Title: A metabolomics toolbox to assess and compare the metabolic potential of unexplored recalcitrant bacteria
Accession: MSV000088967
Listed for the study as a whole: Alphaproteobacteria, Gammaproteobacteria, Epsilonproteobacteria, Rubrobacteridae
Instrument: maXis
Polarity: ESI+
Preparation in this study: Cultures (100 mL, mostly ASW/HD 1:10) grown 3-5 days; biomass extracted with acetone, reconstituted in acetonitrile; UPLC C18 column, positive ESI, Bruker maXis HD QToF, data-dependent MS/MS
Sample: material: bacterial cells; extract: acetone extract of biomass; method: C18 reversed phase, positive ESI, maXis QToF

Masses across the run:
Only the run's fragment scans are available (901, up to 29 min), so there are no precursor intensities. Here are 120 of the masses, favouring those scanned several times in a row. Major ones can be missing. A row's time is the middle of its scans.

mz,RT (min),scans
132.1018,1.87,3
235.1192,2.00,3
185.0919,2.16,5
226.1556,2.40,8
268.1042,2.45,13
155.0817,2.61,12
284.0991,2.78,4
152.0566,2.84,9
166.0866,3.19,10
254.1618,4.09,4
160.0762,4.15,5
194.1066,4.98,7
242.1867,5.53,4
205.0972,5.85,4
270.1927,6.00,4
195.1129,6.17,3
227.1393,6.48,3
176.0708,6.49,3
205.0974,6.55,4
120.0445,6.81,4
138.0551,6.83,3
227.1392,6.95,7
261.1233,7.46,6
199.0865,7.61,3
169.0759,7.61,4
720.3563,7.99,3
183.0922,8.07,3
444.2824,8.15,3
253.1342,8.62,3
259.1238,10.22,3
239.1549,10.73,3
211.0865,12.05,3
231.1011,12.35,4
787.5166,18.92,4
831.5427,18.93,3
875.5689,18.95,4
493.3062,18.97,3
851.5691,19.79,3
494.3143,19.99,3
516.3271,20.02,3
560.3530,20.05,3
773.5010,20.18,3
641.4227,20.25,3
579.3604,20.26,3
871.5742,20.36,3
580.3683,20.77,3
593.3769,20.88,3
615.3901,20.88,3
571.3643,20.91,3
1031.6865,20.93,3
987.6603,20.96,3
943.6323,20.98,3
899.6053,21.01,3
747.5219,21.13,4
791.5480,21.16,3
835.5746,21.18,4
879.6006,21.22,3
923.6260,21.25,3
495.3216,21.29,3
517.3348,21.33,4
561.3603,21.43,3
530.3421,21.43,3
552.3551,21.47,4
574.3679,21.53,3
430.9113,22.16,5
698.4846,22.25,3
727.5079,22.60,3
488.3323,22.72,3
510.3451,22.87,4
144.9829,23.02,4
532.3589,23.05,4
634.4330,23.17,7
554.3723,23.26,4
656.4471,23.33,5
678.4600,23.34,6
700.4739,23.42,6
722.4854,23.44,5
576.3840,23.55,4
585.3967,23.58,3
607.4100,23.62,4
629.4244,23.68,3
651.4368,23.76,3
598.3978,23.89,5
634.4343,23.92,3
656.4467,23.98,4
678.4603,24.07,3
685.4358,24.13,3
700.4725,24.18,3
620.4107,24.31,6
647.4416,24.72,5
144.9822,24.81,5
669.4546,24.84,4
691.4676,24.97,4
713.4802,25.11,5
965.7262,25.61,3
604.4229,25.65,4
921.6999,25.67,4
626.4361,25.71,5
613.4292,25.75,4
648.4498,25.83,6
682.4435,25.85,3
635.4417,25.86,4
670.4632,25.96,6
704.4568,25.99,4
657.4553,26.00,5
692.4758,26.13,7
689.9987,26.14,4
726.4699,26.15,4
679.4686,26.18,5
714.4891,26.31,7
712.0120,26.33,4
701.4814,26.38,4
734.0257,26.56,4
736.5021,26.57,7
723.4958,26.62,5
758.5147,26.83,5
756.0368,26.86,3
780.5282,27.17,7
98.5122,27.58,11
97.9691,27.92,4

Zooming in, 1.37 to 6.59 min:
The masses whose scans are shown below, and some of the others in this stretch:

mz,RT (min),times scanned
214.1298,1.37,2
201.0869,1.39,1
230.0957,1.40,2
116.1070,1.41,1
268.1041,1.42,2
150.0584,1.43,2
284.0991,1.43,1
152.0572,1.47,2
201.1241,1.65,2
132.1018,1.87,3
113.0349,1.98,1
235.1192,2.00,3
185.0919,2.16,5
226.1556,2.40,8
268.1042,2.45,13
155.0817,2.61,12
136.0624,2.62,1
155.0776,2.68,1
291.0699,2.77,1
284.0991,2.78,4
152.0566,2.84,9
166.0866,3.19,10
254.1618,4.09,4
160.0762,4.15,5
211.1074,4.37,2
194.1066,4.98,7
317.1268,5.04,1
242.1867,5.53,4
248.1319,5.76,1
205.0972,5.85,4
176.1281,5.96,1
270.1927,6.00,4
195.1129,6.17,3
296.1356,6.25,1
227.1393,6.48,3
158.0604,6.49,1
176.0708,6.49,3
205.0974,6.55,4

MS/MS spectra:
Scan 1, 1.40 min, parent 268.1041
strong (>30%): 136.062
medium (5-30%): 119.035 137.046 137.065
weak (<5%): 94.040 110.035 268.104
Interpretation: [M+H]+ of C10H13N5O4; probably Adenosine, Nc1ncnc2c1ncn2C1OC(CO)C(O)C1O or a near isomer. (p = 0.85). Likely class: Purine nucleosides.
Peak formulas, by exact mass:
  268.104 = C10H14N5O4+ (precursor)
  137.046 = C5H5N4O+ (C5H9NO3 lost)
  136.062 = C5H6N5+ (C5H8O4 lost)
  119.035 = C5H3N4+ (C5H11NO4 lost)
Candidates for C10H13N5O4 [M+H]+, with the chance of each:
  Adenosine, Nc1ncnc2c1ncn2C1OC(CO)C(O)C1O, p=0.42
  something else, p=0.58

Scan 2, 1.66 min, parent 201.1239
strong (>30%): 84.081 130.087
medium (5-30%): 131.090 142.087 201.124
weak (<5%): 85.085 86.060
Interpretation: [M+H]+ of C9H16N2O3; a weak lead is 1-[2-(methylamino)acetyl]piperidine-2-carboxylic acid, CNCC(=O)N1CCCCC1C(=O)O or something close to it. (p = 0.55). Likely class: Carboxylic acids and derivatives.
Peak formulas, by exact mass:
  201.124 = C9H17N2O3+ (precursor)
  142.087 = C7H12NO2+ (C2H5NO lost)
  130.087 = C6H12NO2+ (C3H5NO lost)
  84.081 = C5H10N+ (C4H7NO3 lost)

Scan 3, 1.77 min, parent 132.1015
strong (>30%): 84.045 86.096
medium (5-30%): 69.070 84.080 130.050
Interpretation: C6H14NO2+; most likely C6H13NO2 as [M+H]+. No structure assigned. (p = 0.90). Likely class: Carboxylic acids and derivatives.
Peak formulas, by exact mass:
  86.096 = C5H12N+ (CH2O2 lost)
  84.080 = C5H10N+ (CH4O2 lost)
  84.045 = C4H6NO+
  69.070 = C5H9+ (CH5NO2 lost)
Candidates for C6H13NO2 [M+H]+, with the chance of each:
  Leucine, CC(C)CC(N)C(=O)O, p=0.27
  Isoleucine, CCC(C)C(N)C(=O)O, p=0.07
  Norleucine, CCCCC(N)C(=O)O, p=0.03
  something else, p=0.63

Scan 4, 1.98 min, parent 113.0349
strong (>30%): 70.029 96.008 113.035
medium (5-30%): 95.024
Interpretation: [M+H]+ of C4H4N2O2, probably Uracil, O=c1cc[nH]c(=O)[nH]1. (p = 0.80). Likely class: Diazines.
Peak formulas, by exact mass:
  113.035 = C4H5N2O2+ (precursor)
  96.008 = C4H2NO2+ (NH3 lost)
  95.024 = C4H3N2O+ (H2O lost)
  70.029 = C3H4NO+ (HNCO lost)
Candidates for C4H4N2O2 [M+H]+, with the chance of each:
  Uracil, O=c1cc[nH]c(=O)[nH]1, p=0.80
  something else, p=0.20

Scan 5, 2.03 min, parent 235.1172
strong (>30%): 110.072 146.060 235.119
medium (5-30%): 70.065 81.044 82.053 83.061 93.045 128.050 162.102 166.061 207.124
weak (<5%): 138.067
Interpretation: By mass alone: 162.102 C9H12N3+, 93.045 C5H5N2+, 83.061 C4H7N2+, 81.044 C4H5N2+, 70.065 C4H8N+. No formula scored well. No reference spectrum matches.

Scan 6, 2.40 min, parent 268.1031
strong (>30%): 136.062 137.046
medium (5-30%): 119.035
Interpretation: [M+H]+ of C10H13N5O4; best candidate, uncertain: Adenosine, Nc1ncnc2c1ncn2C1OC(CO)C(O)C1O. (p = 0.70). Likely class: Purine nucleosides.
Peak formulas, by exact mass:
  137.046 = C5H5N4O+ (C5H9NO3 lost)
  136.062 = C5H6N5+ (C5H8O4 lost)
  119.035 = C5H3N4+ (C5H11NO4 lost)
Candidates for C10H13N5O4 [M+H]+, with the chance of each:
  Adenosine, Nc1ncnc2c1ncn2C1OC(CO)C(O)C1O, p=0.70
  something else, p=0.30

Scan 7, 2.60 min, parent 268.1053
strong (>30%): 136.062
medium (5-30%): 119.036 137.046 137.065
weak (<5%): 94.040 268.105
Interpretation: [M+H]+ of C10H13N5O4; best candidate, uncertain: Adenosine, Nc1ncnc2c1ncn2C1OC(CO)C(O)C1O. (p = 0.70). Likely class: Purine nucleosides.
Peak formulas, by exact mass:
  268.105 = C10H14N5O4+ (precursor)
  137.046 = C5H5N4O+ (C5H9NO3 lost)
  136.062 = C5H6N5+ (C5H8O4 lost)
  119.036 = C5H3N4+ (C5H11NO4 lost)
Candidates for C10H13N5O4 [M+H]+, with the chance of each:
  Adenosine, Nc1ncnc2c1ncn2C1OC(CO)C(O)C1O, p=0.70
  something else, p=0.30

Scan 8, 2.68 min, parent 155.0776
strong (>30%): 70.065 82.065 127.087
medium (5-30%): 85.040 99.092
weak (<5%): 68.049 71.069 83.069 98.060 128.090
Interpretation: By mass alone: 99.092 C5H11N2+, 82.065 C5H8N+, 70.065 C4H8N+. No formula scored well. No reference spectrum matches.

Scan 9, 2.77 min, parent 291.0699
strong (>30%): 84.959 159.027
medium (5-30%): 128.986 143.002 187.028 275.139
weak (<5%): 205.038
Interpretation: [M+Na]+ of C10H12N4O5, probably Inosine, O=c1nc[nH]c2c1ncn2C1OC(CO)C(O)C1O. (p = 0.85). Likely class: Purine nucleosides. Another ion of the same compound would help confirm this.
Peak formulas, by exact mass:
  159.027 = C5H4N4NaO+ (C5H8O4 lost)

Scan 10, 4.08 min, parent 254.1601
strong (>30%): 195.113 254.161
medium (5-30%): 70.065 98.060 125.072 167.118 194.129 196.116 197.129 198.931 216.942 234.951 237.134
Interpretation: [M+H]+ of C11H19N5O2; a weak lead is Verpacamide A, NC(N)=NCCCC1NC(=O)C2CCCN2C1=O or something close to it. (p = 0.57). Likely class: Carboxylic acids and derivatives.
Peak formulas, by exact mass:
  254.161 = C11H20N5O2+ (precursor)
  237.134 = C11H17N4O2+ (NH3 lost)
  197.129 = C10H17N2O2+ (CH3N3 lost)
  195.113 = C10H15N2O2+ (CH5N3 lost)
  194.129 = C10H16N3O+ (CH4N2O lost)
  167.118 = C9H15N2O+ (C2H5N3O lost)
  125.072 = C6H9N2O+ (C5H11N3O lost)
  98.060 = C5H8NO+ (C6H12N4O lost)
  70.065 = C4H8N+ (C7H12N4O2 lost)

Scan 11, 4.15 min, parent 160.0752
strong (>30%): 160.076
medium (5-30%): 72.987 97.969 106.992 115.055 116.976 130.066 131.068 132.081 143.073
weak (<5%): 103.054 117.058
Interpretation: [M+H]+ of C10H9NO; best candidate, uncertain: quinolin-4-ylmethanol, OCc1ccnc2ccccc12. (p = 0.60).
Peak formulas, by exact mass:
  160.076 = C10H10NO+ (precursor)
  143.073 = C10H9N+•
  132.081 = C9H10N+ (CO lost)
  130.066 = C9H8N+ (CH2O lost)
  117.058 = C8H7N+•
  115.055 = C9H7+ (CH3NO lost)
  103.054 = C8H7+ (C2H3NO lost)
Candidates for C10H9NO [M+H]+, with the chance of each:
  quinolin-4-ylmethanol, OCc1ccnc2ccccc12, p=0.60
  something else, p=0.40

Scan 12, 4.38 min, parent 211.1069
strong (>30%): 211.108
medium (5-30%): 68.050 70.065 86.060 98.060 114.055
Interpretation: [M+H]+ of C10H14N2O3; a weak lead is Cyclic-Pro-hyp, O=C1C2CC(O)CN2C(=O)C2CCCN12 or something close to it. (p = 0.60). Likely class: Carboxylic acids and derivatives.
Peak formulas, by exact mass:
  211.108 = C10H15N2O3+ (precursor)
  114.055 = C5H8NO2+ (C5H7NO lost)
  98.060 = C5H8NO+ (C5H7NO2 lost)
  86.060 = C4H8NO+ (C6H7NO2 lost)
  70.065 = C4H8N+ (C6H7NO3 lost)
  68.050 = C4H6N+ (C6H9NO3 lost)

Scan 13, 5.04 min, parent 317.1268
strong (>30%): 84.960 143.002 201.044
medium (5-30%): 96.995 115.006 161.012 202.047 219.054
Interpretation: Probably not a sample metabolite as such: calcium adduct ion, CaC13H25O6+. (p = 0.63)

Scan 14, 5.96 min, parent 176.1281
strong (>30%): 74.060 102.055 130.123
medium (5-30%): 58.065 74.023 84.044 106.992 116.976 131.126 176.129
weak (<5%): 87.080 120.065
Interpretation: [M+H]+ of C8H17NO3; best candidate, uncertain: 2-amino-4-butoxybutanoic acid, CCCCOCCC(N)C(=O)O. (p = 0.52). Likely class: Carboxylic acids and derivatives.
Peak formulas, by exact mass:
  176.129 = C8H18NO3+ (precursor)
  130.123 = C7H16NO+ (CH2O2 lost)
  120.065 = C4H10NO3+ (C4H8 lost)
  102.055 = C4H8NO2+ (C4H10O lost)
  87.080 = C5H11O+ (C3H7NO2 lost)
  84.044 = C4H6NO+
  74.060 = C3H8NO+ (C5H10O2 lost)
  74.023 = C2H4NO2+ (C6H14O lost)
  58.065 = C3H8N+ (C5H10O3 lost)
Candidates for C8H17NO3 [M+H]+, with the chance of each:
  2-amino-4-butoxybutanoic acid, CCCCOCCC(N)C(=O)O, p=0.52
  something else, p=0.48

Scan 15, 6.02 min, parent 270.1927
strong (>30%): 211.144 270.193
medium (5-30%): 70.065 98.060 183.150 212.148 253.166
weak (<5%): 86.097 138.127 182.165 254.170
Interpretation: [M+H]+ of C12H23N5O2; a weak lead is cyclo(L-Leu-Arg), CC(C)CC1NC(=O)C(CCCNC(=N)N)NC1=O or something close to it. (p = 0.51). Likely class: Carboxylic acids and derivatives.
Peak formulas, by exact mass:
  270.193 = C12H24N5O2+ (precursor)
  253.166 = C12H21N4O2+ (NH3 lost)
  211.144 = C11H19N2O2+ (CH5N3 lost)
  183.150 = C10H19N2O+ (C2H5N3O lost)
  98.060 = C5H8NO+ (C7H16N4O lost)
  86.097 = C5H12N+ (C7H12N4O2 lost)
  70.065 = C4H8N+
Candidates for C12H23N5O2 [M+H]+, with the chance of each:
  cyclo(L-Leu-Arg), CC(C)CC1NC(=O)C(CCCNC(=N)N)NC1=O, p=0.36
  CCC(C)C1NC(=O)C(CCCNC(=N)N)NC1=O (in silico), p=0.08
  something else, p=0.56

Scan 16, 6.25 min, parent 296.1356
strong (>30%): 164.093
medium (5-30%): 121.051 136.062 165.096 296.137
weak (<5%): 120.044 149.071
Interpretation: [M+H]+ of C12H17N5O4; a weak lead is N6,N6-Dimethyladenosine, CN(C)c1ncnc2c1ncn2C1OC(CO)C(O)C1O or something close to it. (p = 0.64). Likely class: Purine nucleosides.
Peak formulas, by exact mass:
  296.137 = C12H18N5O4+ (precursor)
  164.093 = C7H10N5+ (C5H8O4 lost)
  136.062 = C5H6N5+ (C7H12O4 lost)
  121.051 = C5H5N4+ (C7H13NO4 lost)
  120.044 = C7H6NO+ (C5H12N4O3 lost)

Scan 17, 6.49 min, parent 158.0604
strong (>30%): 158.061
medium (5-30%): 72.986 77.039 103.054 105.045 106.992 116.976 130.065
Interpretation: C10H8NO+; most likely C10H7NO as [M+H]+. No structure assigned. (p = 0.87).
Peak formulas, by exact mass:
  158.061 = C10H8NO+ (precursor)
  130.065 = C9H8N+ (CO lost)
  103.054 = C8H7+ (C2HNO lost)
  77.039 = C6H5+ (C4H3NO lost)

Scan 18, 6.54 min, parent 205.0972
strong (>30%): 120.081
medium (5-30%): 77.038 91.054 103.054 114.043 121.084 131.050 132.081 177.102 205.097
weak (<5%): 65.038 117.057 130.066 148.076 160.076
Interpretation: [M+H]+ of C11H12N2O2; a weak lead is O=C1CNC(=O)C(Cc2ccccc2)N1 or something close to it. (p = 0.57). Likely class: Carboxylic acids and derivatives.
Peak formulas, by exact mass:
  205.097 = C11H13N2O2+ (precursor)
  177.102 = C10H13N2O+ (CO lost)
  148.076 = C9H10NO+ (C2H3NO lost)
  132.081 = C9H10N+ (C2H3NO2 lost)
  131.050 = C9H7O+ (C2H6N2O lost)
  130.066 = C9H8N+ (C2H5NO2 lost)
  120.081 = C8H10N+ (C3H3NO2 lost)
  103.054 = C8H7+ (C3H6N2O2 lost)
  91.054 = C7H7+ (C4H6N2O2 lost)
  77.038 = C6H5+ (C5H8N2O2 lost)

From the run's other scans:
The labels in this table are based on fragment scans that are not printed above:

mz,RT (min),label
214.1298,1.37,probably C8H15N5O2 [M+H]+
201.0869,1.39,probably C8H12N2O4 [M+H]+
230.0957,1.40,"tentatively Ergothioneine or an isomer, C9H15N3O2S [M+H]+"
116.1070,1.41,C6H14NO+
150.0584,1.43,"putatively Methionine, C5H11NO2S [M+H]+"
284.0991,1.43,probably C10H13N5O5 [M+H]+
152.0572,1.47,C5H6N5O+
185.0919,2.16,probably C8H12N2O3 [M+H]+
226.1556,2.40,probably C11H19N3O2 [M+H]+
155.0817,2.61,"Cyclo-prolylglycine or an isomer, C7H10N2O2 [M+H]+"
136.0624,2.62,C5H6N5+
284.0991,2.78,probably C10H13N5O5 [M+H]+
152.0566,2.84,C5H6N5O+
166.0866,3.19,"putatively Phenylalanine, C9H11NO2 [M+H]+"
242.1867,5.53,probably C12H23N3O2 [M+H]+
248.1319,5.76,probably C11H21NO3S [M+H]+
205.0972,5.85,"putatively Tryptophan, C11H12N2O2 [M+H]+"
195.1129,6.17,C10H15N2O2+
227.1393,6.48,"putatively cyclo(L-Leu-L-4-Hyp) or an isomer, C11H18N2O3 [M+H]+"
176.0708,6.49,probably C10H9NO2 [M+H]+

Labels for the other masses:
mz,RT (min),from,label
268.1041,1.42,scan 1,"likely Adenosine or an isomer, C10H13N5O4 [M+H]+"
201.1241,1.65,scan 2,"tentatively 1-[2-(methylamino)acetyl]piperidine-2-carboxylic acid or an isomer, C9H16N2O3 [M+H]+"
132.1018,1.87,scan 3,probably C6H13NO2 [M+H]+
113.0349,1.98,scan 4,"likely Uracil, C4H4N2O2 [M+H]+"
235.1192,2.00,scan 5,unknown
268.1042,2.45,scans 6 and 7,"tentatively Adenosine, C10H13N5O4 [M+H]+"
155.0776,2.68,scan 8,unknown
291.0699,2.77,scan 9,"likely Inosine, C10H12N4O5 [M+Na]+"
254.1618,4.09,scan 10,"tentatively Verpacamide A or an isomer, C11H19N5O2 [M+H]+"
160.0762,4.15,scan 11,"tentatively quinolin-4-ylmethanol, C10H9NO [M+H]+"
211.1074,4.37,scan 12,"tentatively Cyclic-Pro-hyp or an isomer, C10H14N2O3 [M+H]+"
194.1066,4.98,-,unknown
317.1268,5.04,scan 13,probably a calcium adduct ion
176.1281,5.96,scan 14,"tentatively 2-amino-4-butoxybutanoic acid, C8H17NO3 [M+H]+"
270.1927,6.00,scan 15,"tentatively cyclo(L-Leu-Arg) or an isomer, C12H23N5O2 [M+H]+"
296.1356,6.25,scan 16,"tentatively N6,N6-Dimethyladenosine or an isomer, C12H17N5O4 [M+H]+"
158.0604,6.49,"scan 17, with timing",probably [M+H-H2O]+ of the molecule that gives 176.0708 (C10H9NO2)
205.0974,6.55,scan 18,"tentatively O=C1CNC(=O)C(Cc2ccccc2)N1 or an isomer, C11H12N2O2 [M+H]+"

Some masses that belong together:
- At 6.49 min, 2 masses probably come from one molecule, C10H9NO2: 176.0708 [M+H]+ and 158.0604 [M+H-H2O]+.